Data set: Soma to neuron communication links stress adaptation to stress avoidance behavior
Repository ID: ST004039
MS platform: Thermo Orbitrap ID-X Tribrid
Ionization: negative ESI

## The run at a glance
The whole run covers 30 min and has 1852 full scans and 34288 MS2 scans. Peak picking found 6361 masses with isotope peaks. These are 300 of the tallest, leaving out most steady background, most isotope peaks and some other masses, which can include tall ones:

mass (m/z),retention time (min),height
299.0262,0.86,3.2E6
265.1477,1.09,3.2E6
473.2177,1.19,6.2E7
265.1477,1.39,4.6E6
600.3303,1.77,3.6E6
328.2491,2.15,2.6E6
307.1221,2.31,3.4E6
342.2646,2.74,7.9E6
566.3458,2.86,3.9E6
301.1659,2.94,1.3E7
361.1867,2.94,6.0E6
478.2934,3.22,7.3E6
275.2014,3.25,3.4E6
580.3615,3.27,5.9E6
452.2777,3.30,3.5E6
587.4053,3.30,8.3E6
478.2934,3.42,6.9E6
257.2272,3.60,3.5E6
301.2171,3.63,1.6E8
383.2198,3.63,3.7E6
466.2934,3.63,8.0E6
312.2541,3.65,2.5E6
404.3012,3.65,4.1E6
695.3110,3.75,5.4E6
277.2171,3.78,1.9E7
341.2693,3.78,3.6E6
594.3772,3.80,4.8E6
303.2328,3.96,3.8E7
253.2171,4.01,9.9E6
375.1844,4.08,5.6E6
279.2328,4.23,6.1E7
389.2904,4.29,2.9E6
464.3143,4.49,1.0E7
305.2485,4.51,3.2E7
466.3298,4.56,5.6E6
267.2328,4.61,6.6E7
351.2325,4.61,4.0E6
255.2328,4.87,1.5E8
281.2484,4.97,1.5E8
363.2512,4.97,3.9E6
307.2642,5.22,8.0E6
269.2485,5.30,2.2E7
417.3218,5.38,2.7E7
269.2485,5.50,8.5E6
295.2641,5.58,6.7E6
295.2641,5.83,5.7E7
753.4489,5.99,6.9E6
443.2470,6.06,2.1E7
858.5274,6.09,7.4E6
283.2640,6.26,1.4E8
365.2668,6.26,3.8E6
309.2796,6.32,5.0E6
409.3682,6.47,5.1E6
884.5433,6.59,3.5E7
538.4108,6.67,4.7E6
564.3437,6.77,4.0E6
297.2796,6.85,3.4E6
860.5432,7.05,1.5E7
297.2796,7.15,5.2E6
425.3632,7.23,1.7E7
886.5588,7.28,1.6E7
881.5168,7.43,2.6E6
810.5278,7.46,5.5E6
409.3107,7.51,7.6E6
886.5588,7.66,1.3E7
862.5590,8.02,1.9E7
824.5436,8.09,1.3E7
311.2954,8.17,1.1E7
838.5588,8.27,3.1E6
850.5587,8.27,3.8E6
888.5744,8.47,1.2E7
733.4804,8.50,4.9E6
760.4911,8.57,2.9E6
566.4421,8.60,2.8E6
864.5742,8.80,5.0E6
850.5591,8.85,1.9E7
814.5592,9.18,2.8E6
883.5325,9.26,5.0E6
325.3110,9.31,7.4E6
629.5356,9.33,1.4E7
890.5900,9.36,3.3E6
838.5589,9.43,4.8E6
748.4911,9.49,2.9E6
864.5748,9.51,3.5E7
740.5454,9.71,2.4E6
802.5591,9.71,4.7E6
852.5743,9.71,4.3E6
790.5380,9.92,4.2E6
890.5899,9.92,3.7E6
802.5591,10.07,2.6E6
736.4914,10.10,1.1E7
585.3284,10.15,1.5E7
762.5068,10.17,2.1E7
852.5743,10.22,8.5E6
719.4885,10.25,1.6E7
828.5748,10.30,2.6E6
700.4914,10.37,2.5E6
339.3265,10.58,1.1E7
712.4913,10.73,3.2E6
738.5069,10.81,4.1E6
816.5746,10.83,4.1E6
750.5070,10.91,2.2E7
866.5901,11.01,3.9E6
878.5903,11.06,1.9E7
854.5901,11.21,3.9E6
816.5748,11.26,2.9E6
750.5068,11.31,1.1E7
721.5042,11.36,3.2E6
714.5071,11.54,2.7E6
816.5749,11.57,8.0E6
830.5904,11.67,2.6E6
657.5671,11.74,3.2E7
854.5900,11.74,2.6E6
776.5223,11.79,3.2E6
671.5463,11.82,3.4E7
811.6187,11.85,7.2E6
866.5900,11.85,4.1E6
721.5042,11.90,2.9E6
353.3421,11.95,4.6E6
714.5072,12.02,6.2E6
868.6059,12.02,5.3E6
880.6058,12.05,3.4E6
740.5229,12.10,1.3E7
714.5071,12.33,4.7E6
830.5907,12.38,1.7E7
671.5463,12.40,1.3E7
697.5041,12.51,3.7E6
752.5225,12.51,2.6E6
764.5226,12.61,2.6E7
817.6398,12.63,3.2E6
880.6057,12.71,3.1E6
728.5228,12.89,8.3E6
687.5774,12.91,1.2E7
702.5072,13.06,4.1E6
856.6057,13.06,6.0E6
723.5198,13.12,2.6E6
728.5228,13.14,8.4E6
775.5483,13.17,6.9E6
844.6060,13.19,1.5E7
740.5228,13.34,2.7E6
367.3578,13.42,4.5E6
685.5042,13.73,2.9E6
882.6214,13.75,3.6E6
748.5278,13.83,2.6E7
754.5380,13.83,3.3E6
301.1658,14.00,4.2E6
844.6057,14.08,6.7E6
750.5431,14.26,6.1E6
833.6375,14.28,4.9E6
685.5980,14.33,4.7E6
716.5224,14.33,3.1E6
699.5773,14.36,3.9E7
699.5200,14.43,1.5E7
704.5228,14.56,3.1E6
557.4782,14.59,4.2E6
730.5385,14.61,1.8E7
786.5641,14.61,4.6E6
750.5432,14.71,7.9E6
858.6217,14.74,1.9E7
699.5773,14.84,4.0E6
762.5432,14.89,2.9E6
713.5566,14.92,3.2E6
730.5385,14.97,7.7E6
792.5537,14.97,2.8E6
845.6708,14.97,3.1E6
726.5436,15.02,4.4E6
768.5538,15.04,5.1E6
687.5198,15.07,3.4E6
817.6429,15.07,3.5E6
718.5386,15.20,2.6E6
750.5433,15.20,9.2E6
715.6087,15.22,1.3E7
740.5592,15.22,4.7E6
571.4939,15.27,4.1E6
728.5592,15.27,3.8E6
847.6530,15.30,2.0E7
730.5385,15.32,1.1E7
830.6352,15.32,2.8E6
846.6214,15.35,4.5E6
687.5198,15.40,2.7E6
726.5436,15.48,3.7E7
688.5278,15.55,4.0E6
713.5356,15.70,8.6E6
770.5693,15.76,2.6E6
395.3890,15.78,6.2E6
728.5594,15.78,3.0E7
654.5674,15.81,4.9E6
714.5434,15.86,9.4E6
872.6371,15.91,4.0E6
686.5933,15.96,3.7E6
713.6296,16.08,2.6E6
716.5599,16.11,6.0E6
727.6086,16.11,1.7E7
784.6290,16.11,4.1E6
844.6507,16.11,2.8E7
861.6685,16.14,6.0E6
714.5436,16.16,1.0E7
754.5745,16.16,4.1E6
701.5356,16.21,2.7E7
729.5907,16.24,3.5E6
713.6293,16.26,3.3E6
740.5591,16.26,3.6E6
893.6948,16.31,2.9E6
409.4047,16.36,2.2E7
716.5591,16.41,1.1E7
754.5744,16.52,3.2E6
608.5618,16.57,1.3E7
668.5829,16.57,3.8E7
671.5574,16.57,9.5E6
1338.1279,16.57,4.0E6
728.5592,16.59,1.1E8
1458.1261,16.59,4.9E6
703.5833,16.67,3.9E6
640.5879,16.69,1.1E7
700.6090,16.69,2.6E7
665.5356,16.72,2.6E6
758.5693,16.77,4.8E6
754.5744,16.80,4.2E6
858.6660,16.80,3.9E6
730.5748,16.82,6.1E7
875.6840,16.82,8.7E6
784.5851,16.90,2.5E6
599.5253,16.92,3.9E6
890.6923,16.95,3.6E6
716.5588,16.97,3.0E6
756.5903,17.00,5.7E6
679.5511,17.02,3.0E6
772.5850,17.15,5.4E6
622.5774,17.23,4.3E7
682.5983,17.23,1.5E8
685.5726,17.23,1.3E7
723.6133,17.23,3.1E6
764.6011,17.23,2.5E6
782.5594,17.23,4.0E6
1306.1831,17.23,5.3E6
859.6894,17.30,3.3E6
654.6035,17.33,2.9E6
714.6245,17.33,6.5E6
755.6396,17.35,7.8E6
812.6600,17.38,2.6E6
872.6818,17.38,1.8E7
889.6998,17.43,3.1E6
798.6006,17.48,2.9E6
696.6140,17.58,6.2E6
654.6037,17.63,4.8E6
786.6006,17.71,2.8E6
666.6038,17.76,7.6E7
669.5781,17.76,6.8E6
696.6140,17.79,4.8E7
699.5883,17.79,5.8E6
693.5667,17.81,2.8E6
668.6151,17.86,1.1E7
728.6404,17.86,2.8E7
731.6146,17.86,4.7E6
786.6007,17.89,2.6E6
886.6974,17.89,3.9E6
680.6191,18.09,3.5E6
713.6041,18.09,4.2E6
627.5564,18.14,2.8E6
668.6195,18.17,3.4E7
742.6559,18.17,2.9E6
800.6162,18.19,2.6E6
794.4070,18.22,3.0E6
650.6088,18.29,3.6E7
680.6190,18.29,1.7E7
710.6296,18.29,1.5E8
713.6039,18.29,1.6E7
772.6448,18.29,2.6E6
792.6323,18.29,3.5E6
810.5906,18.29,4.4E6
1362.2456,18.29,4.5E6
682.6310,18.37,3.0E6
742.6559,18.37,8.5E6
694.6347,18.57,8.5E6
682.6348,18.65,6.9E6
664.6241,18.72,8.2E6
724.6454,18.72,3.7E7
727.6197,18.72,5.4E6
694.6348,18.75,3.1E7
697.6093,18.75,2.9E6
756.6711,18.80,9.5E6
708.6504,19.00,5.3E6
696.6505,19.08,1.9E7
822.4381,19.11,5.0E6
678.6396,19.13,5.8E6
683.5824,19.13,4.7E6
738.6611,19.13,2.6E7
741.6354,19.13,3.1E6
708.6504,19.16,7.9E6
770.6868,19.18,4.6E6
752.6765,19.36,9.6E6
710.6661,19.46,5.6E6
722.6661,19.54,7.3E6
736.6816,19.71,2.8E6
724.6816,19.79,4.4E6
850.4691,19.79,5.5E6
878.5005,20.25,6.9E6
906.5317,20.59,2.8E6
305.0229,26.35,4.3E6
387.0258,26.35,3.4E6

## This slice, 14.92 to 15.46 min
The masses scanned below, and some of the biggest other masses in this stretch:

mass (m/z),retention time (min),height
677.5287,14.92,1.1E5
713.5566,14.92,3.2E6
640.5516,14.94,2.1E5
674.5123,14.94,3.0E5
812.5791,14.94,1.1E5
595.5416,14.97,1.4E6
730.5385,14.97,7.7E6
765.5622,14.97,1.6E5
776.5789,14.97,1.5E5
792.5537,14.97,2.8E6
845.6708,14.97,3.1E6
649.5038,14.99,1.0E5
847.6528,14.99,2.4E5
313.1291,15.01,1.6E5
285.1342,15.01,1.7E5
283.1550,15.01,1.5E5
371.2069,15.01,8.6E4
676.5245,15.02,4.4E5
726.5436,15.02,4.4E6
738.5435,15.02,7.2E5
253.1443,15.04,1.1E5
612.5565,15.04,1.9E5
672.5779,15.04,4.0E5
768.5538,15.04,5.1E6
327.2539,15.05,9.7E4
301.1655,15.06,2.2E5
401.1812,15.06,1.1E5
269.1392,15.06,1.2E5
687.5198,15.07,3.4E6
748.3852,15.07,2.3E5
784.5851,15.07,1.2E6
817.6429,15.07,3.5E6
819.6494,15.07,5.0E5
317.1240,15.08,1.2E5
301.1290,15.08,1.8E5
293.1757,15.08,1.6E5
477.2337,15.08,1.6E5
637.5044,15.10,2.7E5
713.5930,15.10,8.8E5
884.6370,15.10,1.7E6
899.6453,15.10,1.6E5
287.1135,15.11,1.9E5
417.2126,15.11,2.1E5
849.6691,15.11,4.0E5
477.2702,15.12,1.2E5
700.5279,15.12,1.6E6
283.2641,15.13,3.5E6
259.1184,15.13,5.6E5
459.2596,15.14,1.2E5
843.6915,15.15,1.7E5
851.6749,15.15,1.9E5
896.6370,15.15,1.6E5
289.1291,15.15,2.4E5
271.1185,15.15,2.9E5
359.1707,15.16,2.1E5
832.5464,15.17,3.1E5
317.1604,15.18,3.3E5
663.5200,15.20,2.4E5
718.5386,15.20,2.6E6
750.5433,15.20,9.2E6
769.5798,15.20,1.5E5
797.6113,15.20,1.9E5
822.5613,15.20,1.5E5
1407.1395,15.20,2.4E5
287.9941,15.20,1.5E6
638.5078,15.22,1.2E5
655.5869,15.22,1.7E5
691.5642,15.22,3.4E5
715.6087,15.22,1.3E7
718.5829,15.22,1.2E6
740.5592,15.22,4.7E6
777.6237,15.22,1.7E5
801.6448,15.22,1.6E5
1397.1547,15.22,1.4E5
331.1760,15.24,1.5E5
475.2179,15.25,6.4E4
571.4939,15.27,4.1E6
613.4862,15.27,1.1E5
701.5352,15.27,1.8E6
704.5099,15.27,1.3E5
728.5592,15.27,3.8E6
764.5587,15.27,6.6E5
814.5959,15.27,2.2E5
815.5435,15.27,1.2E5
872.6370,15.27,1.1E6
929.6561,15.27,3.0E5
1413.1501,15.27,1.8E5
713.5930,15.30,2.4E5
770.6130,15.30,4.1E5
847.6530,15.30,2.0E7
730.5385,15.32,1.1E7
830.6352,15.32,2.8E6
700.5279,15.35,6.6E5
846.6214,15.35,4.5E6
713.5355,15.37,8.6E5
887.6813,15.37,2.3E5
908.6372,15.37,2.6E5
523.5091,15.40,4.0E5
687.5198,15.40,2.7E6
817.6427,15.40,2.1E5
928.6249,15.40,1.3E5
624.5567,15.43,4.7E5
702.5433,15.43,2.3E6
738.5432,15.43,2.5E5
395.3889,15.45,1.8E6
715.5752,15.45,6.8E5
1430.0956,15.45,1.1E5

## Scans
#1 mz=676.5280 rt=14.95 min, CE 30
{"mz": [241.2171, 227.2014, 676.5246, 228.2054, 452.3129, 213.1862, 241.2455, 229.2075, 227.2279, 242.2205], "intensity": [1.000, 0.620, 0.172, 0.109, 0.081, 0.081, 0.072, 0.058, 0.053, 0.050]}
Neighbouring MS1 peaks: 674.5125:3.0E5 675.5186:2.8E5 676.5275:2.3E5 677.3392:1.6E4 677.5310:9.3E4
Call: Ion C37H75NO7P-, likely [M-H]- of C37H76NO7P; structure open. Confidence 0.82.
Assigned peaks: 213.1862 C13H25O2-; 227.2014 C14H27O2-; 241.2171 C15H29O2-; 676.5246 precursor

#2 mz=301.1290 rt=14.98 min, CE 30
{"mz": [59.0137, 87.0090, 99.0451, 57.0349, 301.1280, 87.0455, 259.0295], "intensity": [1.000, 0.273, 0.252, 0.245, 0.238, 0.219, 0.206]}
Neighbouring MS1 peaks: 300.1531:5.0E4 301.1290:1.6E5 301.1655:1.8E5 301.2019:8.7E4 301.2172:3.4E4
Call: Tentative composition C14H21O7-. Confidence 0.87. The spectrum may be mixed.
Assigned peaks: 57.0349 C3H5O-; 59.0137 C2H3O2-; 87.0090 C3H3O3-; 87.0455 C4H7O2-; 99.0451 C5H7O2-; 301.1280 precursor

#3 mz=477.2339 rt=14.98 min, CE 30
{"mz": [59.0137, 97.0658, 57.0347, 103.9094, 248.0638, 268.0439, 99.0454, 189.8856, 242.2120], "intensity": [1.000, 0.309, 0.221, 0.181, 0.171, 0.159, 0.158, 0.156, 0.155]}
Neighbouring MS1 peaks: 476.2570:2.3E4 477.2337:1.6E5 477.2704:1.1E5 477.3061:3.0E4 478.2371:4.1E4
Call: Tentative composition C22H37O11-. Confidence 0.57. The spectrum may be mixed.
Assigned peaks: 57.0347 C3H5O-; 59.0137 C2H3O2-; 97.0658 C6H9O-; 99.0454 C5H7O2-

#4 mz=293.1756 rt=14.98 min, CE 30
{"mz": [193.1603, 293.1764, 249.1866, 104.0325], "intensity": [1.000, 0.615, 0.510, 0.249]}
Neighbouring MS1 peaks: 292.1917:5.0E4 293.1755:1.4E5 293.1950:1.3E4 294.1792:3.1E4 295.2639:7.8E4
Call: Ion C17H25O4-, likely [M-H]- of C17H26O4; structure open. Confidence 0.80.
Candidates for C17H26O4 [M-H]-, with the chance of each: CC(C(=O)O)C(=O)OC1(C(C)C)C2CC3CC(C2)CC1C3, p=0.09; CC(C(=O)O)C(=O)OC1(C(C)C)CC2CC1C1CCCC21, p=0.05; not listed, p=0.86
Assigned peaks: 193.1603 C13H21O- loss of C4H4O3; 249.1866 C16H25O2- loss of CO2; 293.1764 precursor

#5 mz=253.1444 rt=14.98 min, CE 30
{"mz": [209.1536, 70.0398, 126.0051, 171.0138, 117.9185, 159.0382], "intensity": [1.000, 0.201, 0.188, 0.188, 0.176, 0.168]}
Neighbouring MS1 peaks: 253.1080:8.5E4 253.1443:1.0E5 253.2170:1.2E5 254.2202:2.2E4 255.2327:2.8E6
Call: Ion C14H21O4-, likely [M-H]- of C14H22O4; structure open. The spectrum may be mixed.

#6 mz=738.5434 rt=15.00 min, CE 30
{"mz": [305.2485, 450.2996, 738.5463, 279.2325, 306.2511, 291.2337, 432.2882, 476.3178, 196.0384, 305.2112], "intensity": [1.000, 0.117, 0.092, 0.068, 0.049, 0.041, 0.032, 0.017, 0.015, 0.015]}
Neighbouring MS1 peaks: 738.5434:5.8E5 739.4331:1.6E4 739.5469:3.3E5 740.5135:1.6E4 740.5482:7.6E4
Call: Tentative composition C42H77NO7P-.
Assigned peaks: 279.2325 C18H31O2-; 291.2337 C19H31O2-; 305.2485 C20H33O2-; 450.2996 C22H45NO6P-; 738.5463 precursor

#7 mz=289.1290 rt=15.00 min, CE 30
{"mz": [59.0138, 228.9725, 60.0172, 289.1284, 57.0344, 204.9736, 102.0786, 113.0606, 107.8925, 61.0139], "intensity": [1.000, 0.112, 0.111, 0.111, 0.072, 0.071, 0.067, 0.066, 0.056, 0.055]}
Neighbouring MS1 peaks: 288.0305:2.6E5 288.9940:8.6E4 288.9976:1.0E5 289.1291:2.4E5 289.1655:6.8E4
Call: Composition C13H21O7-; not identified further. This scan alone may not settle the call. Confidence 0.93. The spectrum may be mixed.
Assigned peaks: 57.0344 C3H5O-; 59.0138 C2H3O2-; 113.0606 C6H9O2- loss of C7H12O5; 289.1284 precursor

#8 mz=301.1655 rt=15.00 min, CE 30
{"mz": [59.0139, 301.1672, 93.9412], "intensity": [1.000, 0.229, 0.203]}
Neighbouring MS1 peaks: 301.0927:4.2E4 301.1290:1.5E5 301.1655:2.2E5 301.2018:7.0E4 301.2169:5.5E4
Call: Composition C15H25O6-; not identified further. This scan alone may not settle the call. Confidence 0.98. The spectrum may be mixed.
Assigned peaks: 59.0139 C2H3O2-; 301.1672 precursor

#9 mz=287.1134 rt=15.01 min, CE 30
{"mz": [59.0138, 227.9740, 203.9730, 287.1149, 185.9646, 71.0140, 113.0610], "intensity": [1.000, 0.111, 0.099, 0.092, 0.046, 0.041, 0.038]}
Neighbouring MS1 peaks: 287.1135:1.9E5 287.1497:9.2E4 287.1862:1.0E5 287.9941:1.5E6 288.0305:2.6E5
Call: Tentative composition C13H19O7-. Confidence 0.56. The spectrum may be mixed.
Assigned peaks: 59.0138 C2H3O2-; 71.0140 C3H3O2-; 287.1149 precursor

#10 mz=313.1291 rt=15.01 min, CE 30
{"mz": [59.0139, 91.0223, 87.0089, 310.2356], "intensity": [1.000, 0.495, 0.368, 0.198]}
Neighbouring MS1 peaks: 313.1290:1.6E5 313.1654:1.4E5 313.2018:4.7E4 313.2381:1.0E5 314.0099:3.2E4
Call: Tentative composition C15H21O7-. This ion alone may not settle the call. Confidence 0.89. The spectrum may be mixed.
Assigned peaks: 59.0139 C2H3O2-; 87.0089 C3H3O3-

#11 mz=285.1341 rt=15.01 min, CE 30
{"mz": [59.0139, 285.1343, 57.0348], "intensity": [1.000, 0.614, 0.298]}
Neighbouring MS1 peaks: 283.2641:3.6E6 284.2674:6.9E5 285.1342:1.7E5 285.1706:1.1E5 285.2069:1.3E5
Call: Tentative composition C14H21O6-. This scan alone may not settle the call. Confidence 0.81. The spectrum may be mixed.
Assigned peaks: 57.0348 C3H5O-; 59.0139 C2H3O2-; 285.1343 precursor

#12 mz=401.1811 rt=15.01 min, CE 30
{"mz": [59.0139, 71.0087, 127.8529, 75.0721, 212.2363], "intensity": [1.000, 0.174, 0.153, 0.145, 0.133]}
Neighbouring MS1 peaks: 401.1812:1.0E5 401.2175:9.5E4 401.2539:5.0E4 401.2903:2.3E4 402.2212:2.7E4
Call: Tentative composition C19H29O9-. Confidence 0.86. The spectrum may be mixed.
Assigned peaks: 59.0139 C2H3O2-

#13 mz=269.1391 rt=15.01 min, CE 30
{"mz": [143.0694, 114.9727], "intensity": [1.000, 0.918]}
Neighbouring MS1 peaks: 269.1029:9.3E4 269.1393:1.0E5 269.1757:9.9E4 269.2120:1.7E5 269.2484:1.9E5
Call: Tentative composition C14H21O5-. This ion alone may not settle the call. The spectrum may be mixed.

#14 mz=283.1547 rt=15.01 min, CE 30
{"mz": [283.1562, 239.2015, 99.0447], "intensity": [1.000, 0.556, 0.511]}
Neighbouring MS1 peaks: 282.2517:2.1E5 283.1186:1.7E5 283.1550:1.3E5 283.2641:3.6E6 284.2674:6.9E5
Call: Tentative composition C15H23O5-. The spectrum may be mixed.

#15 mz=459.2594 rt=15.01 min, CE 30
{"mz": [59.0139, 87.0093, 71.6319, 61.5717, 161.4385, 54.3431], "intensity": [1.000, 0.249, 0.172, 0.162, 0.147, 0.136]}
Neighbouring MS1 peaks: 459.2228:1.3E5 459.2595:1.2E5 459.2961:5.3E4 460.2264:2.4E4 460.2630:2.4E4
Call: Tentative composition C23H39O9-. This scan alone may not settle the call. Confidence 0.83. The spectrum may be mixed.
Assigned peaks: 59.0139 C2H3O2-; 87.0093 C3H3O3-

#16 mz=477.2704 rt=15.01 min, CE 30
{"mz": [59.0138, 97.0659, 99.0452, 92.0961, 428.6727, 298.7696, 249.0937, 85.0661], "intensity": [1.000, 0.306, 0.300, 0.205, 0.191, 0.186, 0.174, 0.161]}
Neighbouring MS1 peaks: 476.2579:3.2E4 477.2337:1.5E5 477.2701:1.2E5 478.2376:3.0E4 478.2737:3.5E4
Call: Tentative composition C23H41O10-. This ion alone may not settle the call. Confidence 0.66. The spectrum may be mixed.
Assigned peaks: 59.0138 C2H3O2-; 85.0661 C5H9O-; 97.0659 C6H9O-; 99.0452 C5H7O2-

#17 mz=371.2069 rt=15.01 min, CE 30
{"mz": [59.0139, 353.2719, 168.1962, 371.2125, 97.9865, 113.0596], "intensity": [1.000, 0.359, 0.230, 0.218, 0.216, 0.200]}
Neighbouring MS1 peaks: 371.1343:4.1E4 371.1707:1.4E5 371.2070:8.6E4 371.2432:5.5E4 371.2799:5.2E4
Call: Tentative composition C19H31O7-. The spectrum may be mixed.

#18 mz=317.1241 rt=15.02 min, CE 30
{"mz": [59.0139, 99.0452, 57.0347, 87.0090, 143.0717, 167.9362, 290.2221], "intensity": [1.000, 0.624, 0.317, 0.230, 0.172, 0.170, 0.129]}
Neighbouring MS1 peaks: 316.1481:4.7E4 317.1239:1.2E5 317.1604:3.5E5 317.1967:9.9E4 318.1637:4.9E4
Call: Tentative composition C14H21O8-. Confidence 0.57. The spectrum may be mixed.
Assigned peaks: 57.0347 C3H5O-; 59.0139 C2H3O2-; 87.0090 C3H3O3-; 99.0452 C5H7O2-; 143.0717 C7H11O3- loss of C7H10O5

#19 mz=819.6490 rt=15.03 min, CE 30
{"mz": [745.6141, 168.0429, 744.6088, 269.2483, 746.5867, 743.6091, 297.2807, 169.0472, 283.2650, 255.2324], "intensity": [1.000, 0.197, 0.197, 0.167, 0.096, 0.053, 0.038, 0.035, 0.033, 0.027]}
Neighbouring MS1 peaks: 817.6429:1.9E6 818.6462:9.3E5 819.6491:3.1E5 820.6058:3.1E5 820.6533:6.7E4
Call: Tentative composition C45H90N2O8P-. The selected precursor is its M+2 isotope peak.

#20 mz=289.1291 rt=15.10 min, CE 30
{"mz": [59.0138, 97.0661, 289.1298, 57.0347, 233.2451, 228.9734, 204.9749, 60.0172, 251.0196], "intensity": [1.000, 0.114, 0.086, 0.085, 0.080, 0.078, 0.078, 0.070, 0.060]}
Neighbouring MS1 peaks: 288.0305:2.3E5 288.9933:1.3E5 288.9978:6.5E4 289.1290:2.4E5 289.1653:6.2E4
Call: Tentative composition C13H21O7-. Confidence 0.80. The spectrum may be mixed.
Assigned peaks: 57.0347 C3H5O-; 59.0138 C2H3O2-; 97.0661 C6H9O- loss of C7H12O6; 289.1298 precursor

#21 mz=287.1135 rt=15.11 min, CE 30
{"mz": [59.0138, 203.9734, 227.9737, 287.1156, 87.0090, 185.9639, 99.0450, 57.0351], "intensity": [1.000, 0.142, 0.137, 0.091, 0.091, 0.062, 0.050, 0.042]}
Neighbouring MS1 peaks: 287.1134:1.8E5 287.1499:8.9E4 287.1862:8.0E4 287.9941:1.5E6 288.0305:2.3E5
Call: Tentative composition C13H19O7-. Confidence 0.56. The spectrum may be mixed.
Assigned peaks: 57.0351 C3H5O-; 59.0138 C2H3O2-; 87.0090 C3H3O3-; 99.0450 C5H7O2- loss of C8H12O5; 287.1156 precursor

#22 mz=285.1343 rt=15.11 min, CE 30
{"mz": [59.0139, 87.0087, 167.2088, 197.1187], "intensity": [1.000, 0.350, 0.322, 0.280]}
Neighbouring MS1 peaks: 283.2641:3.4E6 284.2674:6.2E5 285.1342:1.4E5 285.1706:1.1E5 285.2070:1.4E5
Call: Tentative composition C14H21O6-. Confidence 0.72. The spectrum may be mixed.
Assigned peaks: 59.0139 C2H3O2-; 87.0087 C3H3O3- loss of C11H18O3; 197.1187 C11H17O3- loss of C3H4O3

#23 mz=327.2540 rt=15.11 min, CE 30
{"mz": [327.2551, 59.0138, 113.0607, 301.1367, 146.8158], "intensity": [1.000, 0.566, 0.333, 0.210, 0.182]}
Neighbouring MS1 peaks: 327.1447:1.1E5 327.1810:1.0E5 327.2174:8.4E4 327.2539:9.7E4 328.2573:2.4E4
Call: Tentative composition C19H35O4-. Confidence 0.85. The spectrum may be mixed.
Assigned peaks: 59.0138 C2H3O2-; 113.0607 C6H9O2-; 327.2551 precursor

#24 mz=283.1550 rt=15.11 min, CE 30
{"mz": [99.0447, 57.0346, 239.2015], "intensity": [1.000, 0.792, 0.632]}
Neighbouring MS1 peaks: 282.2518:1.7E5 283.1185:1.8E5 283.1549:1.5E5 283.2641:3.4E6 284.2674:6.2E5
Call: Tentative composition C15H23O5-. Confidence 0.74. The spectrum may be mixed.
Assigned peaks: 57.0346 C3H5O-; 99.0447 C5H7O2- loss of C10H16O3

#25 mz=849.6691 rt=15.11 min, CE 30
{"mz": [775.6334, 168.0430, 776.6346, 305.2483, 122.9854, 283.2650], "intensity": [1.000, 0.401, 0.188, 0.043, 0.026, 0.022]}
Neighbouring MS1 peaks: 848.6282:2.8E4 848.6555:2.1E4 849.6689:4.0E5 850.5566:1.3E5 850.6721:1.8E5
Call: Probably SM 39:0;O3, C44H91N2O7P, as [M+CH3COO]-. Confidence 0.71.
Assigned peaks: 168.0430 C4H11NO4P-; 305.2483 C20H33O2-; 775.6334 C43H88N2O7P- loss of C3H6O2

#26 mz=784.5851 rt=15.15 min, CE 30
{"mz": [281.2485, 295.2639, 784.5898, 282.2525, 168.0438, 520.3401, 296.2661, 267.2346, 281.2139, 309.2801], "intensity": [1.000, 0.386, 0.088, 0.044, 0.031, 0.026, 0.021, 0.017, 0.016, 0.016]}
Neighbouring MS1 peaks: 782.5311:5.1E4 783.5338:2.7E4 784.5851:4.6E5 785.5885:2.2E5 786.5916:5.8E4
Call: Ion C44H83NO8P-, likely [M-H]- of C44H84NO8P; structure open. Confidence 0.99. Class: Glycerophospholipids.
Assigned peaks: 281.2485 C18H33O2-; 295.2639 C19H35O2-; 784.5898 precursor

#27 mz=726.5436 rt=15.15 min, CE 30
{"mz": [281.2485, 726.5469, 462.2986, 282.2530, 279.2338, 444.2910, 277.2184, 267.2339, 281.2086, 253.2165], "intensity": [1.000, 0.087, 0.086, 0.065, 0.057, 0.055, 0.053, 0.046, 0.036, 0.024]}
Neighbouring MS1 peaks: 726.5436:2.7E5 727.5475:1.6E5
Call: Lipid PE O-36:3 (C41H78NO7P, [M-H]-); chains and positions are not fixed. Confidence 0.96.
Assigned peaks: 279.2338 C18H31O2-; 281.2485 C18H33O2-; 462.2986 C23H45NO6P-; 726.5469 precursor

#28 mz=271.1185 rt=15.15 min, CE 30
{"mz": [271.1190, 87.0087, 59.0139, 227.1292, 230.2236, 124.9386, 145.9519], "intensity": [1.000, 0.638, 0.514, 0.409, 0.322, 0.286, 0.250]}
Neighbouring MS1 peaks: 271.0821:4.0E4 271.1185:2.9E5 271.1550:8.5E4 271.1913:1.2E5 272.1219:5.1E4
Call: Composition C13H19O6-; not identified further. Confidence 0.99.
Assigned peaks: 59.0139 C2H3O2-; 87.0087 C3H3O3- loss of C10H16O3; 227.1292 C12H19O4- loss of CO2; 271.1190 precursor

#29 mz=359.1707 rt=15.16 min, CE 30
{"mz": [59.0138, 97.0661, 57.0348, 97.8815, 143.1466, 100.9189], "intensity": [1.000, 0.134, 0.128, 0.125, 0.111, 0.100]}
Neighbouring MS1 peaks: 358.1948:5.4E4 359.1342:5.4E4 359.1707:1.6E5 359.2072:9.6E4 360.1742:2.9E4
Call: Composition C17H27O8-; not identified further. Confidence 0.92.
Assigned peaks: 57.0348 C3H5O-; 59.0138 C2H3O2-; 97.0661 C6H9O-

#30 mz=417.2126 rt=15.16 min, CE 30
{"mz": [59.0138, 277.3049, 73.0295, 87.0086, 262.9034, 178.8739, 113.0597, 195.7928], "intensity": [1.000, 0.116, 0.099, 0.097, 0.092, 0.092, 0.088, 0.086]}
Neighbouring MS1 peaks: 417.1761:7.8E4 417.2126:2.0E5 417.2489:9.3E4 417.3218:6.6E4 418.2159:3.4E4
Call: Composition C20H33O9-; not identified further. Confidence 0.96.
Assigned peaks: 59.0138 C2H3O2-; 73.0295 C3H5O2-; 87.0086 C3H3O3-

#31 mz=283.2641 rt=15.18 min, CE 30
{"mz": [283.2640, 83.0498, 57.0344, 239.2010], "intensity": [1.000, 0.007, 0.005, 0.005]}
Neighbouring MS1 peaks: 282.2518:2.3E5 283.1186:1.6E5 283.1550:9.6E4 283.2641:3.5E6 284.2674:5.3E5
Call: Composition C18H35O2-; not identified further. May be an in-source fragment. Confidence 0.98.
Assigned peaks: 57.0344 C3H5O-; 83.0498 C5H7O-; 239.2010 C15H27O2- loss of C3H8; 283.2640 precursor

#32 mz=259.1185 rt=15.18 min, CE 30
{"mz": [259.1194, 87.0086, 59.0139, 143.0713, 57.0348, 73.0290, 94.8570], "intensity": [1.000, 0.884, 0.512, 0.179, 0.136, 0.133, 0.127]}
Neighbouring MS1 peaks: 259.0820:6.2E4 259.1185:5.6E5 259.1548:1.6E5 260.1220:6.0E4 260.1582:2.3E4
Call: Composition C12H19O6-; not identified further. May be an in-source fragment. Confidence 1.00.
Assigned peaks: 57.0348 C3H5O-; 59.0139 C2H3O2-; 73.0290 C3H5O2- loss of C9H14O4; 87.0086 C3H3O3- loss of C9H16O3; 143.0713 C7H11O3- loss of C5H8O3; 259.1194 precursor

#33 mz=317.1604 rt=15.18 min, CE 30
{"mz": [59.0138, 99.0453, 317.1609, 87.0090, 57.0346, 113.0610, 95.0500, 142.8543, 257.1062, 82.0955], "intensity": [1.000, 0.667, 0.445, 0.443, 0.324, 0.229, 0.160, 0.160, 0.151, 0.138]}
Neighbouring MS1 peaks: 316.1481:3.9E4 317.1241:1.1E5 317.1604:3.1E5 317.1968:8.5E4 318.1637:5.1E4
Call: Composition C15H25O7-; not identified further. Confidence 0.92.
Assigned peaks: 57.0346 C3H5O-; 59.0138 C2H3O2-; 87.0090 C3H3O3-; 95.0500 C6H7O-; 99.0453 C5H7O2-; 113.0610 C6H9O2-; 317.1609 precursor

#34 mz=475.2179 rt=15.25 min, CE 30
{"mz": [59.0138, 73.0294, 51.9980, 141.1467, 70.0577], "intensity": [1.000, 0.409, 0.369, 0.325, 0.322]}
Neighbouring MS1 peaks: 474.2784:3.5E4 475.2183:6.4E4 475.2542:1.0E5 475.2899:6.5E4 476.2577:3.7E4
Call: Tentative composition C22H35O11-. This ion alone may not settle the call. Confidence 0.83. The spectrum may be mixed.
Assigned peaks: 59.0138 C2H3O2-; 73.0294 C3H5O2-

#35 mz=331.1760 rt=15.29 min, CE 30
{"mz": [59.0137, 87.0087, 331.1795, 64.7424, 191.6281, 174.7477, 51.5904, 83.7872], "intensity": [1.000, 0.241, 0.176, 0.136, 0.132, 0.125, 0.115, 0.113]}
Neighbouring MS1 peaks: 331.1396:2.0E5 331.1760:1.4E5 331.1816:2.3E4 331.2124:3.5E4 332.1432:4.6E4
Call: Composition C16H27O7-; not identified further. This scan alone may not settle the call. Confidence 0.96. The spectrum may be mixed.
Assigned peaks: 59.0137 C2H3O2-; 87.0087 C3H3O3-; 331.1795 precursor

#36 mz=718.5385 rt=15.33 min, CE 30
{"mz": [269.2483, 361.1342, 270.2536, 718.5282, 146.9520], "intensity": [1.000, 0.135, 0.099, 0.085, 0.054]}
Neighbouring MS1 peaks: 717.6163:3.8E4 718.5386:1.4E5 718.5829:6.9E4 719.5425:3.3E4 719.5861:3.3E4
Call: Probably PE 34:0, C39H78NO8P, as [M-H]-. Confidence 0.85.
Assigned peaks: 269.2483 C17H33O2-

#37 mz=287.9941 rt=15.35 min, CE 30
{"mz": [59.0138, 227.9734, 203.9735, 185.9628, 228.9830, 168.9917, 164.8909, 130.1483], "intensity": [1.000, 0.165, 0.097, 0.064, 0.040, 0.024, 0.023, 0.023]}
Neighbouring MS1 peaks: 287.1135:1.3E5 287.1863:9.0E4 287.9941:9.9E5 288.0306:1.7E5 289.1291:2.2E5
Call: Candidate ion formulas, none certain: C8H8N3O5P2-, score 0.68; C6H11NO8PS-, score 0.21. If right, neutral C8H9N3O5P2, [M-H]-. Assuming C8H8N3O5P2-: fragment formulas: 227.9734 C6H4N3O3P2-, 203.9735 C4H4N3O3P2-, 59.0138 C2H3O2-. Precursor loses C2H4O2 to 227.9734.

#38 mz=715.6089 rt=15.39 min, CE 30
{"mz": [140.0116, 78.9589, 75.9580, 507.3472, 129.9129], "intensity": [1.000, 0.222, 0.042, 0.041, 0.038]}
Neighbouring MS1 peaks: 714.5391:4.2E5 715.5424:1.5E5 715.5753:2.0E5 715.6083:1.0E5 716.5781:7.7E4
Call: Ion C42H83O8-, likely [M+CH3COO]- of C40H80O6; structure open. This scan alone may not settle the call. Confidence 0.70. The spectrum may be mixed.
Assigned peaks: 140.0116 C6H4O4-•

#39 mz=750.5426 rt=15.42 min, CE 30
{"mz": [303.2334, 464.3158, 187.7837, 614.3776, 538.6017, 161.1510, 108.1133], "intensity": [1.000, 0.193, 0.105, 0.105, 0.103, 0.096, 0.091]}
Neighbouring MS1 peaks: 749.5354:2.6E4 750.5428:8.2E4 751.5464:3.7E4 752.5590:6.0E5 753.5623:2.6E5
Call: Ion C43H77NO7P-, likely [M-H]- of C43H78NO7P; structure open. Confidence 0.75. Class: Glycerophospholipids.
Assigned peaks: 303.2334 C20H31O2-; 464.3158 C23H47NO6P-

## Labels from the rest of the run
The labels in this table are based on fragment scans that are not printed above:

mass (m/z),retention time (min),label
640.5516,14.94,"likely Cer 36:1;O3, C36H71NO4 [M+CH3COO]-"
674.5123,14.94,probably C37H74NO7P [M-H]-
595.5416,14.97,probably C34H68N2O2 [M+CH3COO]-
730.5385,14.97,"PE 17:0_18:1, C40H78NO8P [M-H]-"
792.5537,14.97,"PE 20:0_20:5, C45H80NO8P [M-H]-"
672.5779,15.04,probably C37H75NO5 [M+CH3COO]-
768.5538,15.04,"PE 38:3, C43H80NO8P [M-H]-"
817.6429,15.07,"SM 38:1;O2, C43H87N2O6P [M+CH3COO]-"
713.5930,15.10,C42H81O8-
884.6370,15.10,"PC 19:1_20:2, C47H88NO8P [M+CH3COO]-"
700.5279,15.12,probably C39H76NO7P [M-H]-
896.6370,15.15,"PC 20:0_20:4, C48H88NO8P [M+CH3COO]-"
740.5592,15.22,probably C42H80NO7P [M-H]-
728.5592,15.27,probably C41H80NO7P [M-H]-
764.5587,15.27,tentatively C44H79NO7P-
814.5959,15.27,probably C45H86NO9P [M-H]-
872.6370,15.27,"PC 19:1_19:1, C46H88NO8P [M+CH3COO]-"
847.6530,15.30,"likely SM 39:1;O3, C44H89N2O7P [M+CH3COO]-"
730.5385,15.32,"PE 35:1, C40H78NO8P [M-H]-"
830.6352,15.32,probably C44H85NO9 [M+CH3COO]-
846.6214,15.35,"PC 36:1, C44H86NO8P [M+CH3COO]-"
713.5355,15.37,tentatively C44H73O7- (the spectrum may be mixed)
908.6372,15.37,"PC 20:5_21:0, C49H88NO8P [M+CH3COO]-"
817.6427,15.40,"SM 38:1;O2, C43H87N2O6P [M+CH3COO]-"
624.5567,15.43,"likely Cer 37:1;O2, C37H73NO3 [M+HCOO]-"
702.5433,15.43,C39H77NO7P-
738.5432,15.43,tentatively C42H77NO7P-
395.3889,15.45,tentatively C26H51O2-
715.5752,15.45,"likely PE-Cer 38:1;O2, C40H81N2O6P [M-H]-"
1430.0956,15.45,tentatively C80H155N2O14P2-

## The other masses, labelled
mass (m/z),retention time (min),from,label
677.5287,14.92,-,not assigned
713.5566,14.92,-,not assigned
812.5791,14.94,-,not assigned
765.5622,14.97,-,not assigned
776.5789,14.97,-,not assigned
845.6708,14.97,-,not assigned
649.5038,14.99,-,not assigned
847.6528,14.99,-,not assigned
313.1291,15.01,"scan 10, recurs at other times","tentatively C15H21O7- (the spectrum may be mixed) (perhaps background, or a peak's tail)"
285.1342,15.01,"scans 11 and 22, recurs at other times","tentatively C14H21O6- (the spectrum may be mixed) (perhaps background, or a peak's tail)"
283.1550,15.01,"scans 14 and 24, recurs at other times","tentatively C15H23O5- (the spectrum may be mixed) (perhaps background, or a peak's tail)"
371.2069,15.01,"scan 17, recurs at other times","tentatively C19H31O7- (the spectrum may be mixed) (perhaps background, or a peak's tail)"
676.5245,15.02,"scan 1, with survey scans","probably an isotope peak of 675.5197, and not the ion that its scan alone suggests"
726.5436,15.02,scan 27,"PE O-36:3, C41H78NO7P [M-H]-"
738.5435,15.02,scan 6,tentatively C42H77NO7P-
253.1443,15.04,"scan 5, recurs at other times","probably C14H22O4 [M-H]- (the spectrum may be mixed) (perhaps background, or a peak's tail)"
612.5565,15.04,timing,probably [M-H]- of the molecule that gives 672.5779 (C37H75NO5)
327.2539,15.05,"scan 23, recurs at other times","tentatively C19H35O4- (the spectrum may be mixed) (perhaps background, or a peak's tail)"
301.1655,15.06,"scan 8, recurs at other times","probably C15H25O6- (the spectrum may be mixed) (perhaps background, or a peak's tail)"
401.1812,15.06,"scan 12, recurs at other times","tentatively C19H29O9- (the spectrum may be mixed) (perhaps background, or a peak's tail)"
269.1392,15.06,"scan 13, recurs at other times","tentatively C14H21O5- (the spectrum may be mixed) (perhaps background, or a peak's tail)"
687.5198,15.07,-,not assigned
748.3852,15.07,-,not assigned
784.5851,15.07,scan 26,probably C44H84NO8P [M-H]-
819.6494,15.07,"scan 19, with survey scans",probably an isotope peak of 817.6429
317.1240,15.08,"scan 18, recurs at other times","tentatively C14H21O8- (the spectrum may be mixed) (perhaps background, or a peak's tail)"
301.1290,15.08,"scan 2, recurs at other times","tentatively C14H21O7- (the spectrum may be mixed) (perhaps background, or a peak's tail)"
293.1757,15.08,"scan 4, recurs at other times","probably C17H26O4 [M-H]- (perhaps background, or a peak's tail)"
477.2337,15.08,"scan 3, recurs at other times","tentatively C22H37O11- (the spectrum may be mixed) (perhaps background, or a peak's tail)"
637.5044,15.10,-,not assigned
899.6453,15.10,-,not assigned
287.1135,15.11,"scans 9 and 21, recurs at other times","tentatively C13H19O7- (the spectrum may be mixed) (perhaps background, or a peak's tail)"
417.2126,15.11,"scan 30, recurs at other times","C20H33O9- (perhaps background, or a peak's tail)"
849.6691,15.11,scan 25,"likely SM 39:0;O3, C44H91N2O7P [M+CH3COO]-"
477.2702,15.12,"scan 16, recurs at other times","tentatively C23H41O10- (the spectrum may be mixed) (perhaps background, or a peak's tail)"
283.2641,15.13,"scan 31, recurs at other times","C18H35O2- (perhaps background, or a peak's tail)"
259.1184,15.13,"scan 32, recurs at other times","C12H19O6- (perhaps background, or a peak's tail)"
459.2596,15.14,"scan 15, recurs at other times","tentatively C23H39O9- (the spectrum may be mixed) (perhaps background, or a peak's tail)"
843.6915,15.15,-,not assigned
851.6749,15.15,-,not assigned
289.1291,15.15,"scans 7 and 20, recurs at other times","probably C13H21O7- (the spectrum may be mixed) (perhaps background, or a peak's tail)"
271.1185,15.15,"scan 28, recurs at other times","C13H19O6- (perhaps background, or a peak's tail)"
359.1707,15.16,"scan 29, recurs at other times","C17H27O8- (perhaps background, or a peak's tail)"
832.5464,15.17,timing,probably [M-H+CH3COONa]- of the molecule that gives 750.5433 (C43H78NO7P)
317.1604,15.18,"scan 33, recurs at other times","C15H25O7- (perhaps background, or a peak's tail)"
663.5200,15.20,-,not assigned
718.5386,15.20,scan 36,"likely PE 34:0, C39H78NO8P [M-H]-"
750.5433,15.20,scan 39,probably C43H78NO7P [M-H]-
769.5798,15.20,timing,probably [M+CF3COO]- of the molecule that gives 715.6087 (C40H80O6)
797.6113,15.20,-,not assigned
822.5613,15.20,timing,probably [M-H+CH3COONa]- of the molecule that gives 740.5592 (C42H80NO7P)
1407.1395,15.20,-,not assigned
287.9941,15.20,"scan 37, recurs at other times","not assigned (perhaps background, or a peak's tail)"
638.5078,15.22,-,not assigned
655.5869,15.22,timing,probably [M-H]- of the molecule that gives 715.6087 (C40H80O6)
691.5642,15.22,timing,probably [M+Cl]- of the molecule that gives 715.6087 (C40H80O6)
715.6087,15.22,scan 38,probably C40H80O6 [M+CH3COO]- (the spectrum may be mixed)
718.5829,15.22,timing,probably [M+NO3]- of the molecule that gives 715.6087 (C40H80O6)
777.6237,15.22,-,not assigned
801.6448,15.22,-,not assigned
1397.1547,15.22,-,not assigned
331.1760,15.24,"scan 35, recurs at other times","probably C16H27O7- (the spectrum may be mixed) (perhaps background, or a peak's tail)"
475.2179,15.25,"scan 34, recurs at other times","tentatively C22H35O11- (the spectrum may be mixed) (perhaps background, or a peak's tail)"
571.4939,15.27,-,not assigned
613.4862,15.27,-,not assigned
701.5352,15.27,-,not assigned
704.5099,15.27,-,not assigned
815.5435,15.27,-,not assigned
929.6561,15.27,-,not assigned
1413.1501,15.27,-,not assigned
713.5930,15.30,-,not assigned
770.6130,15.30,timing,probably [M-H]- of the molecule that gives 830.6352 (C44H85NO9)
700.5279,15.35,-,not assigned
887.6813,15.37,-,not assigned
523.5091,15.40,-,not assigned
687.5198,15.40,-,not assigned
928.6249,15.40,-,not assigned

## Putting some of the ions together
- At 15.04 min, 2 masses probably come from one molecule, C37H75NO5: 672.5779 [M+CH3COO]- and 612.5565 [M-H]-.
- At 15.20 min, 2 masses probably come from one molecule, C43H78NO7P: 750.5433 [M-H]- and 832.5464 [M-H+CH3COONa]-.
- At 15.22 min, 5 masses probably come from one molecule, C40H80O6: 715.6087 [M+CH3COO]-, 655.5869 [M-H]-, 691.5642 [M+Cl]-, 718.5829 [M+NO3]- and 769.5798 [M+CF3COO]-.
- At 15.22 min, 2 masses probably come from one molecule, C42H80NO7P: 740.5592 [M-H]- and 822.5613 [M-H+CH3COONa]-.
- At 15.32 min, 2 masses probably come from one molecule, C44H85NO9: 830.6352 [M+CH3COO]- and 770.6130 [M-H]-.